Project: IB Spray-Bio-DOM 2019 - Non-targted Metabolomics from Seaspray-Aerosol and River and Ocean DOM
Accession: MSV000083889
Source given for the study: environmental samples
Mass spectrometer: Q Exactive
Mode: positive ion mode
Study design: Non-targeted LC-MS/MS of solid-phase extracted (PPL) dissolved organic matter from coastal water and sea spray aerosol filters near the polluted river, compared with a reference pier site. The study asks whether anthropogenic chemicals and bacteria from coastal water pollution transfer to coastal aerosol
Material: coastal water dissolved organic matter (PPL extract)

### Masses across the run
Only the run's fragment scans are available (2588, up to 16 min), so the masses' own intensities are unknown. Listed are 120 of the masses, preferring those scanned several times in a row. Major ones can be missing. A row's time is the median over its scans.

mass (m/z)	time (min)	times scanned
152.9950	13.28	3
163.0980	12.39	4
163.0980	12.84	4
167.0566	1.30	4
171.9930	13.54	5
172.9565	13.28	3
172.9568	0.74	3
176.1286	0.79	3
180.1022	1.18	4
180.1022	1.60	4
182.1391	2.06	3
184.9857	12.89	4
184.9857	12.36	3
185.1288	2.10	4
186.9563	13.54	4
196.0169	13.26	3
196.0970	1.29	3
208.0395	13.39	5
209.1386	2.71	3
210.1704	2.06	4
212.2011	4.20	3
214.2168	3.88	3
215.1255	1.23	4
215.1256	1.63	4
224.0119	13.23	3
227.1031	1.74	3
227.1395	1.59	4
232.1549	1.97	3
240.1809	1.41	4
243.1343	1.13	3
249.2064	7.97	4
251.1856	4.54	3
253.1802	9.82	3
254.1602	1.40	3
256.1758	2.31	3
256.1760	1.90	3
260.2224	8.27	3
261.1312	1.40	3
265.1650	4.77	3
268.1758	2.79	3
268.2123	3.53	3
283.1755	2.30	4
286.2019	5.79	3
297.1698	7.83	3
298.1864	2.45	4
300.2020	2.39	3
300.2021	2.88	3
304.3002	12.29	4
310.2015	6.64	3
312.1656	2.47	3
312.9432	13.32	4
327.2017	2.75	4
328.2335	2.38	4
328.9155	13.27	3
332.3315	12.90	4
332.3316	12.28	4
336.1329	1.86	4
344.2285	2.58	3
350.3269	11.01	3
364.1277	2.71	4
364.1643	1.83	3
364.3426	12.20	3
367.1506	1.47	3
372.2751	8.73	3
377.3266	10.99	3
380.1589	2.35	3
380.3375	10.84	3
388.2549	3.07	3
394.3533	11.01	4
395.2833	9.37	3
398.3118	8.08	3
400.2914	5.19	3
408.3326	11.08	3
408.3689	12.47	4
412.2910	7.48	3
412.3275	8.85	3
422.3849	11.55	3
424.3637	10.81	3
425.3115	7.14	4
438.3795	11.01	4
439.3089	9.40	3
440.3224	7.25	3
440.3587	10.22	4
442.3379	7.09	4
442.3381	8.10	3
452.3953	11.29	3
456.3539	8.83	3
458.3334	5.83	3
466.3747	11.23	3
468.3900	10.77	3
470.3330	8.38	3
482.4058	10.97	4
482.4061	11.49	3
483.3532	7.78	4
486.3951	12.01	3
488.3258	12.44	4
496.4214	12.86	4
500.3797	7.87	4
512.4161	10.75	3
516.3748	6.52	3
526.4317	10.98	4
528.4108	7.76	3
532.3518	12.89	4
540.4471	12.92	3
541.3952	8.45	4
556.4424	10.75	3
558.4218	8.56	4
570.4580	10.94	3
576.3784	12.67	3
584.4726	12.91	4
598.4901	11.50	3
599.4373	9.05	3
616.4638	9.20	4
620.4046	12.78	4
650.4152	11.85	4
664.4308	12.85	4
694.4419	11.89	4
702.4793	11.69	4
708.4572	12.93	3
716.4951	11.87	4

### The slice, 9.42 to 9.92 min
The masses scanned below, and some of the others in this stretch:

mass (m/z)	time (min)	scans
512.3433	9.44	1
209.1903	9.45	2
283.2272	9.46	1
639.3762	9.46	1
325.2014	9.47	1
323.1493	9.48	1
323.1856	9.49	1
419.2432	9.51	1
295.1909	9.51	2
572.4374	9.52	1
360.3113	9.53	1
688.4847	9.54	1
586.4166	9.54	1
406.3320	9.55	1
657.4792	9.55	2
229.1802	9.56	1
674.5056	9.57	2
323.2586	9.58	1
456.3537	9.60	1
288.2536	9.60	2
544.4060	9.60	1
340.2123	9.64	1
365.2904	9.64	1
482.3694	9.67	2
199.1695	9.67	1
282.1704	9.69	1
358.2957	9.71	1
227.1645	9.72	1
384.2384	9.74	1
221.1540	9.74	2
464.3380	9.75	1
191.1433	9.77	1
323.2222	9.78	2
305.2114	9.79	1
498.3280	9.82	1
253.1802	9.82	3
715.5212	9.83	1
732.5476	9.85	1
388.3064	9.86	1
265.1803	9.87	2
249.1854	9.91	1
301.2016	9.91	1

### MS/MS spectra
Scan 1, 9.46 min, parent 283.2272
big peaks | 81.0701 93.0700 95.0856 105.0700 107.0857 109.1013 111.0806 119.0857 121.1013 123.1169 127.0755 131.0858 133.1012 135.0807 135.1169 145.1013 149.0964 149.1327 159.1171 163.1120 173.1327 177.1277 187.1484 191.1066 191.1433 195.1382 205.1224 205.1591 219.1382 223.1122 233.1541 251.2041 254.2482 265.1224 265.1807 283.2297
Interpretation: Best ion formula, uncertain: C17H31O3+. Confidence 0.72.
Peak assignments:
81.0701 C6H9+
93.0700 C7H9+
95.0856 C7H11+
105.0700 C8H9+
107.0857 C8H11+
109.1013 C8H13+
111.0806 C7H11O+
119.0857 C9H11+
121.1013 C9H13+
123.1169 C9H15+
127.0755 C7H11O2+
131.0858 C10H11+
133.1012 C10H13+
135.0807 C9H11O+
135.1169 C10H15+
145.1013 C11H13+
149.0964 C10H13O+
149.1327 C11H17+
187.1484 C14H19+
195.1382 C12H19O2+ (loss of C5H12O)
205.1591 C14H21O+
283.2297 C17H31O3+ precursor

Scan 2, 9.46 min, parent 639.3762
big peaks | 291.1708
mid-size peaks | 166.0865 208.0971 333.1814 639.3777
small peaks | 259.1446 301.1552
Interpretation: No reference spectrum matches. Candidate ion formulas, none certain: C35H51N4O7+, score 0.30. By mass alone: 166.0865 C9H12NO2+.

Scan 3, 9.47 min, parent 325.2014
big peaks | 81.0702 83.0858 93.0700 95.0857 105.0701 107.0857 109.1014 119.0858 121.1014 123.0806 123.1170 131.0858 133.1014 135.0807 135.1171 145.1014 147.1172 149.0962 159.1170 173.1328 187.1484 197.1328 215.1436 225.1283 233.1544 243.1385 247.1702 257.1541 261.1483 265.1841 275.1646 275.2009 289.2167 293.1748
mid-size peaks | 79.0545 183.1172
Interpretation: C18H29O5+; most likely C18H28O5 as [M+H]+. No structure assigned. Confidence 0.88.
Peak assignments:
79.0545 C6H7+
81.0702 C6H9+
83.0858 C6H11+
93.0700 C7H9+
95.0857 C7H11+
105.0701 C8H9+
107.0857 C8H11+
109.1014 C8H13+
119.0858 C9H11+
121.1014 C9H13+
123.0806 C8H11O+
123.1170 C9H15+
131.0858 C10H11+
133.1014 C10H13+
135.0807 C9H11O+
135.1171 C10H15+
145.1014 C11H13+
147.1172 C11H15+
149.0962 C10H13O+
159.1170 C12H15+
173.1328 C13H17+
187.1484 C14H19+
197.1328 C15H17+
215.1436 C15H19O+
225.1283 C16H17O+
233.1544 C15H21O2+ (loss of C3H8O3)
243.1385 C16H19O2+
247.1702 C16H23O2+ (loss of C2H6O3)
257.1541 C17H21O2+
261.1483 C16H21O3+
275.1646 C17H23O3+
293.1748 C17H25O4+ (loss of CH4O)

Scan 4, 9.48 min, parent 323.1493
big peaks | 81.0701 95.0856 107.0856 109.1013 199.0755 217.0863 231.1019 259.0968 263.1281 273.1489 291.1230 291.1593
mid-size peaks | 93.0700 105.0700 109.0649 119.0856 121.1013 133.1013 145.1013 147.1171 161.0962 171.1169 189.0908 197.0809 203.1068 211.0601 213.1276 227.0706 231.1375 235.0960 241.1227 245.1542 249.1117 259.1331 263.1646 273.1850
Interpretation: C17H23O6+; most likely C17H22O6 as [M+H]+. No structure assigned. Confidence 0.70.
Peak assignments:
81.0701 C6H9+
93.0700 C7H9+
95.0856 C7H11+
105.0700 C8H9+
107.0856 C8H11+
109.0649 C7H9O+
109.1013 C8H13+
119.0856 C9H11+
121.1013 C9H13+
133.1013 C10H13+
145.1013 C11H13+
147.1171 C11H15+
161.0962 C11H13O+
171.1169 C13H15+
189.0908 C12H13O2+
197.0809 C10H13O4+
203.1068 C13H15O2+
211.0601 C10H11O5+
213.1276 C15H17O+
217.0863 C13H13O3+
227.0706 C14H11O3+
231.1019 C14H15O3+ (loss of C3H8O3)
231.1375 C15H19O2+ (loss of C2H4O4)
235.0960 C13H15O4+ (loss of C4H8O2)
241.1227 C16H17O2+
245.1542 C16H21O2+ (loss of CH2O4)
249.1117 C14H17O4+ (loss of C3H6O2)
259.0968 C15H15O4+
259.1331 C16H19O3+ (loss of CH2O2 + H2O)
263.1281 C15H19O4+ (loss of C2H4O2)
291.1230 C16H19O5+ (loss of CH4O)

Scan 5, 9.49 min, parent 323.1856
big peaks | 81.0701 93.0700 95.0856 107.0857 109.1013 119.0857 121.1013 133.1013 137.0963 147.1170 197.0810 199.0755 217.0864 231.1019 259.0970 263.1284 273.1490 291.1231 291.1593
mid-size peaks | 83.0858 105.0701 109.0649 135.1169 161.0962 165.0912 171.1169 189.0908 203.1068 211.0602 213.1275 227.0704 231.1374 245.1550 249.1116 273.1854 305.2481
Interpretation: Best ion formula, uncertain: C18H27O5+. Confidence 0.72.
Peak assignments:
81.0701 C6H9+
83.0858 C6H11+
93.0700 C7H9+
95.0856 C7H11+
105.0701 C8H9+
107.0857 C8H11+
109.0649 C7H9O+
109.1013 C8H13+
119.0857 C9H11+
121.1013 C9H13+
133.1013 C10H13+
135.1169 C10H15+
137.0963 C9H13O+
147.1170 C11H15+
161.0962 C11H13O+
165.0912 C10H13O2+
171.1169 C13H15+
189.0908 C12H13O2+
197.0810 C10H13O4+
203.1068 C13H15O2+
211.0602 C10H11O5+
213.1275 C15H17O+
231.1374 C15H19O2+ (loss of C3H8O3)
245.1550 C16H21O2+ (loss of C2H6O3)
249.1116 C14H17O4+ (loss of C4H10O)
263.1284 C15H19O4+ (loss of C3H8O)
273.1490 C17H21O3+
291.1593 C17H23O4+ (loss of CH4O)

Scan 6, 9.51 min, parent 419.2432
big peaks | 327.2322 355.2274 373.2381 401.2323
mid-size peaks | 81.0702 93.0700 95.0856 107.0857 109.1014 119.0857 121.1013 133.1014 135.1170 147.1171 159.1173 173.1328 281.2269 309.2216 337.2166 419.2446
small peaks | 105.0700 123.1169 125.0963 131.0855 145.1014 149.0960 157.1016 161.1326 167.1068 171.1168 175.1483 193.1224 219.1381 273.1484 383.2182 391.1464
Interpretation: Tentatively CC(C)C1=CC23CCC4C(C)(C(=O)O)CCCC4(C)C2CC1C(C(=O)O)C3C(=O)O or a related isomer (C24H34O6, [M+H]+). Confidence 0.52.
Possible structures for C24H34O6 [M+H]+ (probability):
37% CC(C)C1=CC23CCC4C(C)(C(=O)O)CCCC4(C)C2CC1C(C(=O)O)C3C(=O)O
8% CC(C)C1=CC23CCC4C(C)(C(=O)O)CCCC4(C)C2CC1C(OC=O)C3C(=O)O
5% CC(C)C12C=C3C(CC4C(C)(C(=O)O)CCCC4(C)C3CC1)C(C(=O)O)C2C(=O)O
50% none of these
Peak assignments:
81.0702 C6H9+
93.0700 C7H9+
95.0856 C7H11+
105.0700 C8H9+
107.0857 C8H11+
109.1014 C8H13+
119.0857 C9H11+
121.1013 C9H13+
123.1169 C9H15+
125.0963 C8H13O+
131.0855 C10H11+
133.1014 C10H13+
135.1170 C10H15+
145.1014 C11H13+
147.1171 C11H15+
149.0960 C10H13O+
157.1016 C12H13+
159.1173 C12H15+
161.1326 C12H17+
167.1068 C10H15O2+
171.1168 C13H15+
173.1328 C13H17+
175.1483 C13H19+
193.1224 C12H17O2+
219.1381 C14H19O2+
273.1484 C17H21O3+
281.2269 C21H29+
309.2216 C22H29O+
327.2322 C22H31O2+ (loss of C2H4O4)
337.2166 C23H29O2+
355.2274 C23H31O3+ (loss of CH2O2 + H2O)
373.2381 C23H33O4+ (loss of CH2O2)
401.2323 C24H33O5+ (loss of H2O)
419.2446 C24H35O6+ precursor

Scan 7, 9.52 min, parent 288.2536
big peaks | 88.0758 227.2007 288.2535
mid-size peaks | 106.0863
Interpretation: [M+H]+ of Lauryl diethanolamide (C16H33NO3); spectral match. N(CCO)(CCO)C(=O)CCCCCCCCCCC Chain isomers are possible.
Peak assignments:
88.0758 C4H10NO+
106.0863 C4H12NO2+
227.2007 C14H27O2+ (loss of C2H7NO)
288.2535 C16H34NO3+ precursor

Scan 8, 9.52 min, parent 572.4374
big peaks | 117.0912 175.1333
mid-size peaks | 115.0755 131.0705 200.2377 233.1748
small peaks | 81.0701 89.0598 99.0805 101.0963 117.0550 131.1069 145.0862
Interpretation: Ion formula C28H62NO10+; adduct and structure open. Confidence 0.98.
Peak assignments:
81.0701 C6H9+
89.0598 C4H9O2+
99.0805 C6H11O+
101.0963 C6H13O+
115.0755 C6H11O2+
117.0550 C5H9O3+
117.0912 C6H13O2+
131.0705 C6H11O3+
131.1069 C7H15O2+
145.0862 C7H13O3+
175.1333 C9H19O3+
200.2377 C13H30N+
233.1748 C12H25O4+

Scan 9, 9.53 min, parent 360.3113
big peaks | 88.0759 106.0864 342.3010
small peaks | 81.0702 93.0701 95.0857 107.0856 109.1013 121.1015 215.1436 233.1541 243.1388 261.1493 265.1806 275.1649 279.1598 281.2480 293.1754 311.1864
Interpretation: C20H42NO4+; most likely C20H41NO4 as [M+H]+. No structure assigned. Confidence 0.95.
Possible structures for C20H41NO4 [M+H]+ (probability):
51% 16-hydroxy-N,N-bis(2-hydroxyethyl)hexadecanamide, O=C(CCCCCCCCCCCCCCCO)N(CCO)CCO
49% none of these
Peak assignments:
81.0702 C6H9+
88.0759 C4H10NO+
93.0701 C7H9+
95.0857 C7H11+
106.0864 C4H12NO2+
107.0856 C8H11+
109.1013 C8H13+
121.1015 C9H13+
281.2480 C18H33O2+
342.3010 C20H40NO3+ (loss of H2O)

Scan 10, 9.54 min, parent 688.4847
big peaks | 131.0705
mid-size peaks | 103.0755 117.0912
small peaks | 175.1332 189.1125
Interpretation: C33H70NO13+; most likely C33H66O13 as [M+NH4]+. No structure assigned. Confidence 0.98.
Possible structures for C33H66O13 [M+NH4]+ (probability):
12% CC(O)COC(C)COC(C)COC(C)COC(C)COC(C)COC(C)COC(C)COC(C)COC(C)COC(C)C(=O)O (in silico)
6% CC(O)COC(C)COC(C)COC(C)COC(C)COC(C)COC(C)COC(C)COC(C)COC(C)COCCC(=O)O
82% none of these
Peak assignments:
103.0755 C5H11O2+
117.0912 C6H13O2+
131.0705 C6H11O3+
175.1332 C9H19O3+
189.1125 C9H17O4+

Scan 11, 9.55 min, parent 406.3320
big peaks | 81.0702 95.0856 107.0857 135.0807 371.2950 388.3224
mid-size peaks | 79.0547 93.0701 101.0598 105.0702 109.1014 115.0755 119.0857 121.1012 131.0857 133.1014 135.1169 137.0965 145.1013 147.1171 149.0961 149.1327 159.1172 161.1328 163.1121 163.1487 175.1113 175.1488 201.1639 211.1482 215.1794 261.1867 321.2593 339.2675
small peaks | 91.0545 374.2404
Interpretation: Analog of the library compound (CC(CCC(=O)O)C1CCC2C3C(O)CC4CC(NN)CCC4(C)C3CCC12C); mass difference -0.9952, +CH -N. Ion C25H44NO3+, neutral C25H43NO3. The link is tentative.
Peak assignments:
79.0547 C6H7+
81.0702 C6H9+
91.0545 C7H7+
93.0701 C7H9+
95.0856 C7H11+
101.0598 C5H9O2+
105.0702 C8H9+
107.0857 C8H11+
109.1014 C8H13+
119.0857 C9H11+
121.1012 C9H13+
131.0857 C10H11+
133.1014 C10H13+
135.1169 C10H15+
145.1013 C11H13+
147.1171 C11H15+
149.1327 C11H17+
159.1172 C12H15+
161.1328 C12H17+
163.1487 C12H19+
175.1488 C13H19+
201.1639 C15H21+
211.1482 C16H19+
215.1794 C16H23+
371.2950 C25H39O2+ (loss of H2O + NH3)
388.3224 C25H42NO2+ (loss of H2O)

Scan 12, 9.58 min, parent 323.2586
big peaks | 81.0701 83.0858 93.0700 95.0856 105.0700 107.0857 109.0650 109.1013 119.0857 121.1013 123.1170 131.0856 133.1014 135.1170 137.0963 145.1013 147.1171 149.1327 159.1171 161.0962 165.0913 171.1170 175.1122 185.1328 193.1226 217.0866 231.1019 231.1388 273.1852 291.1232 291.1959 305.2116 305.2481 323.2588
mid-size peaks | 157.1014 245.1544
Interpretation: C20H35O3+; most likely C20H34O3 as [M+H]+. No structure assigned. Confidence 0.84.
Peak assignments:
81.0701 C6H9+
83.0858 C6H11+
93.0700 C7H9+
95.0856 C7H11+
105.0700 C8H9+
107.0857 C8H11+
109.0650 C7H9O+
109.1013 C8H13+
119.0857 C9H11+
121.1013 C9H13+
123.1170 C9H15+
131.0856 C10H11+
133.1014 C10H13+
135.1170 C10H15+
137.0963 C9H13O+
145.1013 C11H13+
147.1171 C11H15+
149.1327 C11H17+
157.1014 C12H13+
159.1171 C12H15+
161.0962 C11H13O+
165.0913 C10H13O2+
171.1170 C13H15+
175.1122 C12H15O+
193.1226 C12H17O2+
305.2481 C20H33O2+ (loss of H2O)
323.2588 C20H35O3+ precursor

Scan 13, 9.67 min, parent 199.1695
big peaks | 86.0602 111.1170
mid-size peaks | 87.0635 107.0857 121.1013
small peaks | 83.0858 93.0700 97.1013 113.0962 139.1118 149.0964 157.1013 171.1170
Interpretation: C12H23O2+; most likely C12H22O2 as [M+H]+. No structure assigned. Confidence 0.84.
Peak assignments:
83.0858 C6H11+
93.0700 C7H9+
97.1013 C7H13+
107.0857 C8H11+
111.1170 C8H15+ (loss of C4H8O2)
113.0962 C7H13O+ (loss of C5H10O)
121.1013 C9H13+
139.1118 C9H15O+ (loss of C3H8O)

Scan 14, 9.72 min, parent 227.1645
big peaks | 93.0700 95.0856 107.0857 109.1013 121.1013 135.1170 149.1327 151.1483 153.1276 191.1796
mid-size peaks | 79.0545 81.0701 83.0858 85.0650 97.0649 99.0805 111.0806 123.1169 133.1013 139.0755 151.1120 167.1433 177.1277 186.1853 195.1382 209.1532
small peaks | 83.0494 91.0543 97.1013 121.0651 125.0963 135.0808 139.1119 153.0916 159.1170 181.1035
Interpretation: Tentatively Methyl dihydrojasmonate, CCCCCC1C(=O)CCC1CC(=O)OC or a related isomer (C13H22O3, [M+H]+). Confidence 0.50.
Possible structures for C13H22O3 [M+H]+ (probability):
44% Methyl dihydrojasmonate, CCCCCC1C(=O)CCC1CC(=O)OC
56% none of these
Peak assignments:
79.0545 C6H7+
81.0701 C6H9+
83.0494 C5H7O+
83.0858 C6H11+
85.0650 C5H9O+
91.0543 C7H7+
93.0700 C7H9+
95.0856 C7H11+
97.0649 C6H9O+
97.1013 C7H13+
99.0805 C6H11O+
107.0857 C8H11+
109.1013 C8H13+
111.0806 C7H11O+
121.0651 C8H9O+
121.1013 C9H13+
123.1169 C9H15+
125.0963 C8H13O+
133.1013 C10H13+
135.1170 C10H15+ (loss of C3H8O3)
139.0755 C8H11O2+ (loss of C5H12O)
139.1119 C9H15O+ (loss of C4H8O2)
149.1327 C11H17+ (loss of C2H6O3)
151.1120 C10H15O+ (loss of C3H8O2)
151.1483 C11H19+ (loss of C2H4O3)
153.0916 C9H13O2+ (loss of C4H10O)
153.1276 C10H17O+ (loss of C3H6O2)
159.1170 C12H15+
167.1433 C11H19O+ (loss of C2H4O2)
177.1277 C12H17O+
195.1382 C12H19O2+ (loss of CH4O)
209.1532 C13H21O2+ (loss of H2O)

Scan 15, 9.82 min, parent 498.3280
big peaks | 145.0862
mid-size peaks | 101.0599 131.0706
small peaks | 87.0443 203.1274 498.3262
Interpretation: C23H48NO10+; most likely C23H44O10 as [M+NH4]+. No structure assigned. Confidence 0.81.
Peak assignments:
87.0443 C4H7O2+
101.0599 C5H9O2+
131.0706 C6H11O3+
145.0862 C7H13O3+
203.1274 C10H19O4+
498.3262 C23H48NO10+ precursor

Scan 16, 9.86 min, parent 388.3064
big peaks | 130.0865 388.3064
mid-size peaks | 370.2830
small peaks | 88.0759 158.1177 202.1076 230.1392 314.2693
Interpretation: Best ion formula, uncertain: C21H42NO5+. Confidence 0.90.
Peak assignments:
88.0759 C4H10NO+
130.0865 C6H12NO2+
158.1177 C8H16NO2+
202.1076 C9H16NO4+
230.1392 C11H20NO4+
314.2693 C18H36NO3+ (loss of C3H6O2)
388.3064 C21H42NO5+ precursor

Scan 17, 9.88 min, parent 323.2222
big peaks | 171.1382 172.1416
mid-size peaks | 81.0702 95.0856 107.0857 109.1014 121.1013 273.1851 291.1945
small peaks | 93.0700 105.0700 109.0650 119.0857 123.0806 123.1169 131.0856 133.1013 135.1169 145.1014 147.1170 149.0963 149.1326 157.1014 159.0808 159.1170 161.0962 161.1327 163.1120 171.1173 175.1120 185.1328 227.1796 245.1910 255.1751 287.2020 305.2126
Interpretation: Ion formula C19H31O4+; adduct and structure open. Confidence 1.00.
Peak assignments:
81.0702 C6H9+
93.0700 C7H9+
95.0856 C7H11+
105.0700 C8H9+
107.0857 C8H11+
109.0650 C7H9O+
109.1014 C8H13+
119.0857 C9H11+
121.1013 C9H13+
123.0806 C8H11O+
123.1169 C9H15+
131.0856 C10H11+
133.1013 C10H13+
135.1169 C10H15+
145.1014 C11H13+
147.1170 C11H15+
149.0963 C10H13O+
149.1326 C11H17+
157.1014 C12H13+
159.0808 C11H11O+
159.1170 C12H15+
161.0962 C11H13O+
161.1327 C12H17+
163.1120 C11H15O+
171.1173 C13H15+
171.1382 C10H19O2+
175.1120 C12H15O+
227.1796 C17H23+
245.1910 C17H25O+ (loss of C2H6O3)
255.1751 C18H23O+
273.1851 C18H25O2+
287.2020 C19H27O2+ (loss of 2 H2O)
305.2126 C19H29O3+ (loss of H2O)

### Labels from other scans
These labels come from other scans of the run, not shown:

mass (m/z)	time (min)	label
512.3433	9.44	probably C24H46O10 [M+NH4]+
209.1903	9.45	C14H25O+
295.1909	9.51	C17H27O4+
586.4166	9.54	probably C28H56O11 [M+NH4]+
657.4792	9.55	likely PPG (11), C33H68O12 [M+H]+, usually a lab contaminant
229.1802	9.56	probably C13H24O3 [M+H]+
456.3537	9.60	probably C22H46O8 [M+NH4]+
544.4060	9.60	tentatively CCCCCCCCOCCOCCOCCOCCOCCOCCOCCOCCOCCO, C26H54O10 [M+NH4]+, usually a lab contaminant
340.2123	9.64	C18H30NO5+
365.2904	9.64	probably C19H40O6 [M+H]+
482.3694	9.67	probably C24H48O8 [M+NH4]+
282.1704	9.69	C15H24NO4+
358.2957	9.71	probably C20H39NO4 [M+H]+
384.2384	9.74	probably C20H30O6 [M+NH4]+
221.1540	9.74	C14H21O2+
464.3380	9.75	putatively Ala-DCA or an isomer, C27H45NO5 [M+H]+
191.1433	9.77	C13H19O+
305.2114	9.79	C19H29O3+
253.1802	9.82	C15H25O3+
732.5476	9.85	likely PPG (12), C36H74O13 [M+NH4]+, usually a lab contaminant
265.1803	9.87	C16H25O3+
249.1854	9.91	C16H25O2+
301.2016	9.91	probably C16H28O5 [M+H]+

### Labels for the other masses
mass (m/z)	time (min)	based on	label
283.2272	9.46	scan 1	tentatively C17H31O3+
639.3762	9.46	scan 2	not assigned
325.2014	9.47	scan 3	probably C18H28O5 [M+H]+
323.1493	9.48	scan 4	probably C17H22O6 [M+H]+
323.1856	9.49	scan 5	tentatively C18H27O5+
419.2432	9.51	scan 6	tentatively CC(C)C1=CC23CCC4C(C)(C(=O)O)CCCC4(C)C2CC1C(C(=O)O)C3C(=O)O or an isomer, C24H34O6 [M+H]+
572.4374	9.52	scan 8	C28H62NO10+
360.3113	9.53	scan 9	probably C20H41NO4 [M+H]+
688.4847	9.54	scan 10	probably C33H66O13 [M+NH4]+
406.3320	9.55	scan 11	C25H44NO3+
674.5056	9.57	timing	probably [M+NH4]+ of the molecule that gives 657.4792 (likely PPG (11)), usually a lab contaminant
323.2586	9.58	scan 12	probably C20H34O3 [M+H]+
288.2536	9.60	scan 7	putatively Lauryl diethanolamide or an isomer, C16H33NO3 [M+H]+, usually a lab contaminant
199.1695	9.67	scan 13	probably C12H22O2 [M+H]+
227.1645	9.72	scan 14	tentatively Methyl dihydrojasmonate or an isomer, C13H22O3 [M+H]+
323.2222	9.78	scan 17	C19H31O4+
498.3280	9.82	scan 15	probably C23H44O10 [M+NH4]+
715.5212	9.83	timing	probably [M+H]+ of the molecule that gives 732.5476 (likely PPG (12)), usually a lab contaminant
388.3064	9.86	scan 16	tentatively C21H42NO5+

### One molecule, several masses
- At 9.55 min, 2 masses probably come from one molecule, likely PPG (11) (C33H68O12), usually a lab contaminant: 657.4792 [M+H]+ and 674.5056 [M+NH4]+.
- At 9.85 min, 2 masses probably come from one molecule, likely PPG (12) (C36H74O13), usually a lab contaminant: 732.5476 [M+NH4]+ and 715.5212 [M+H]+.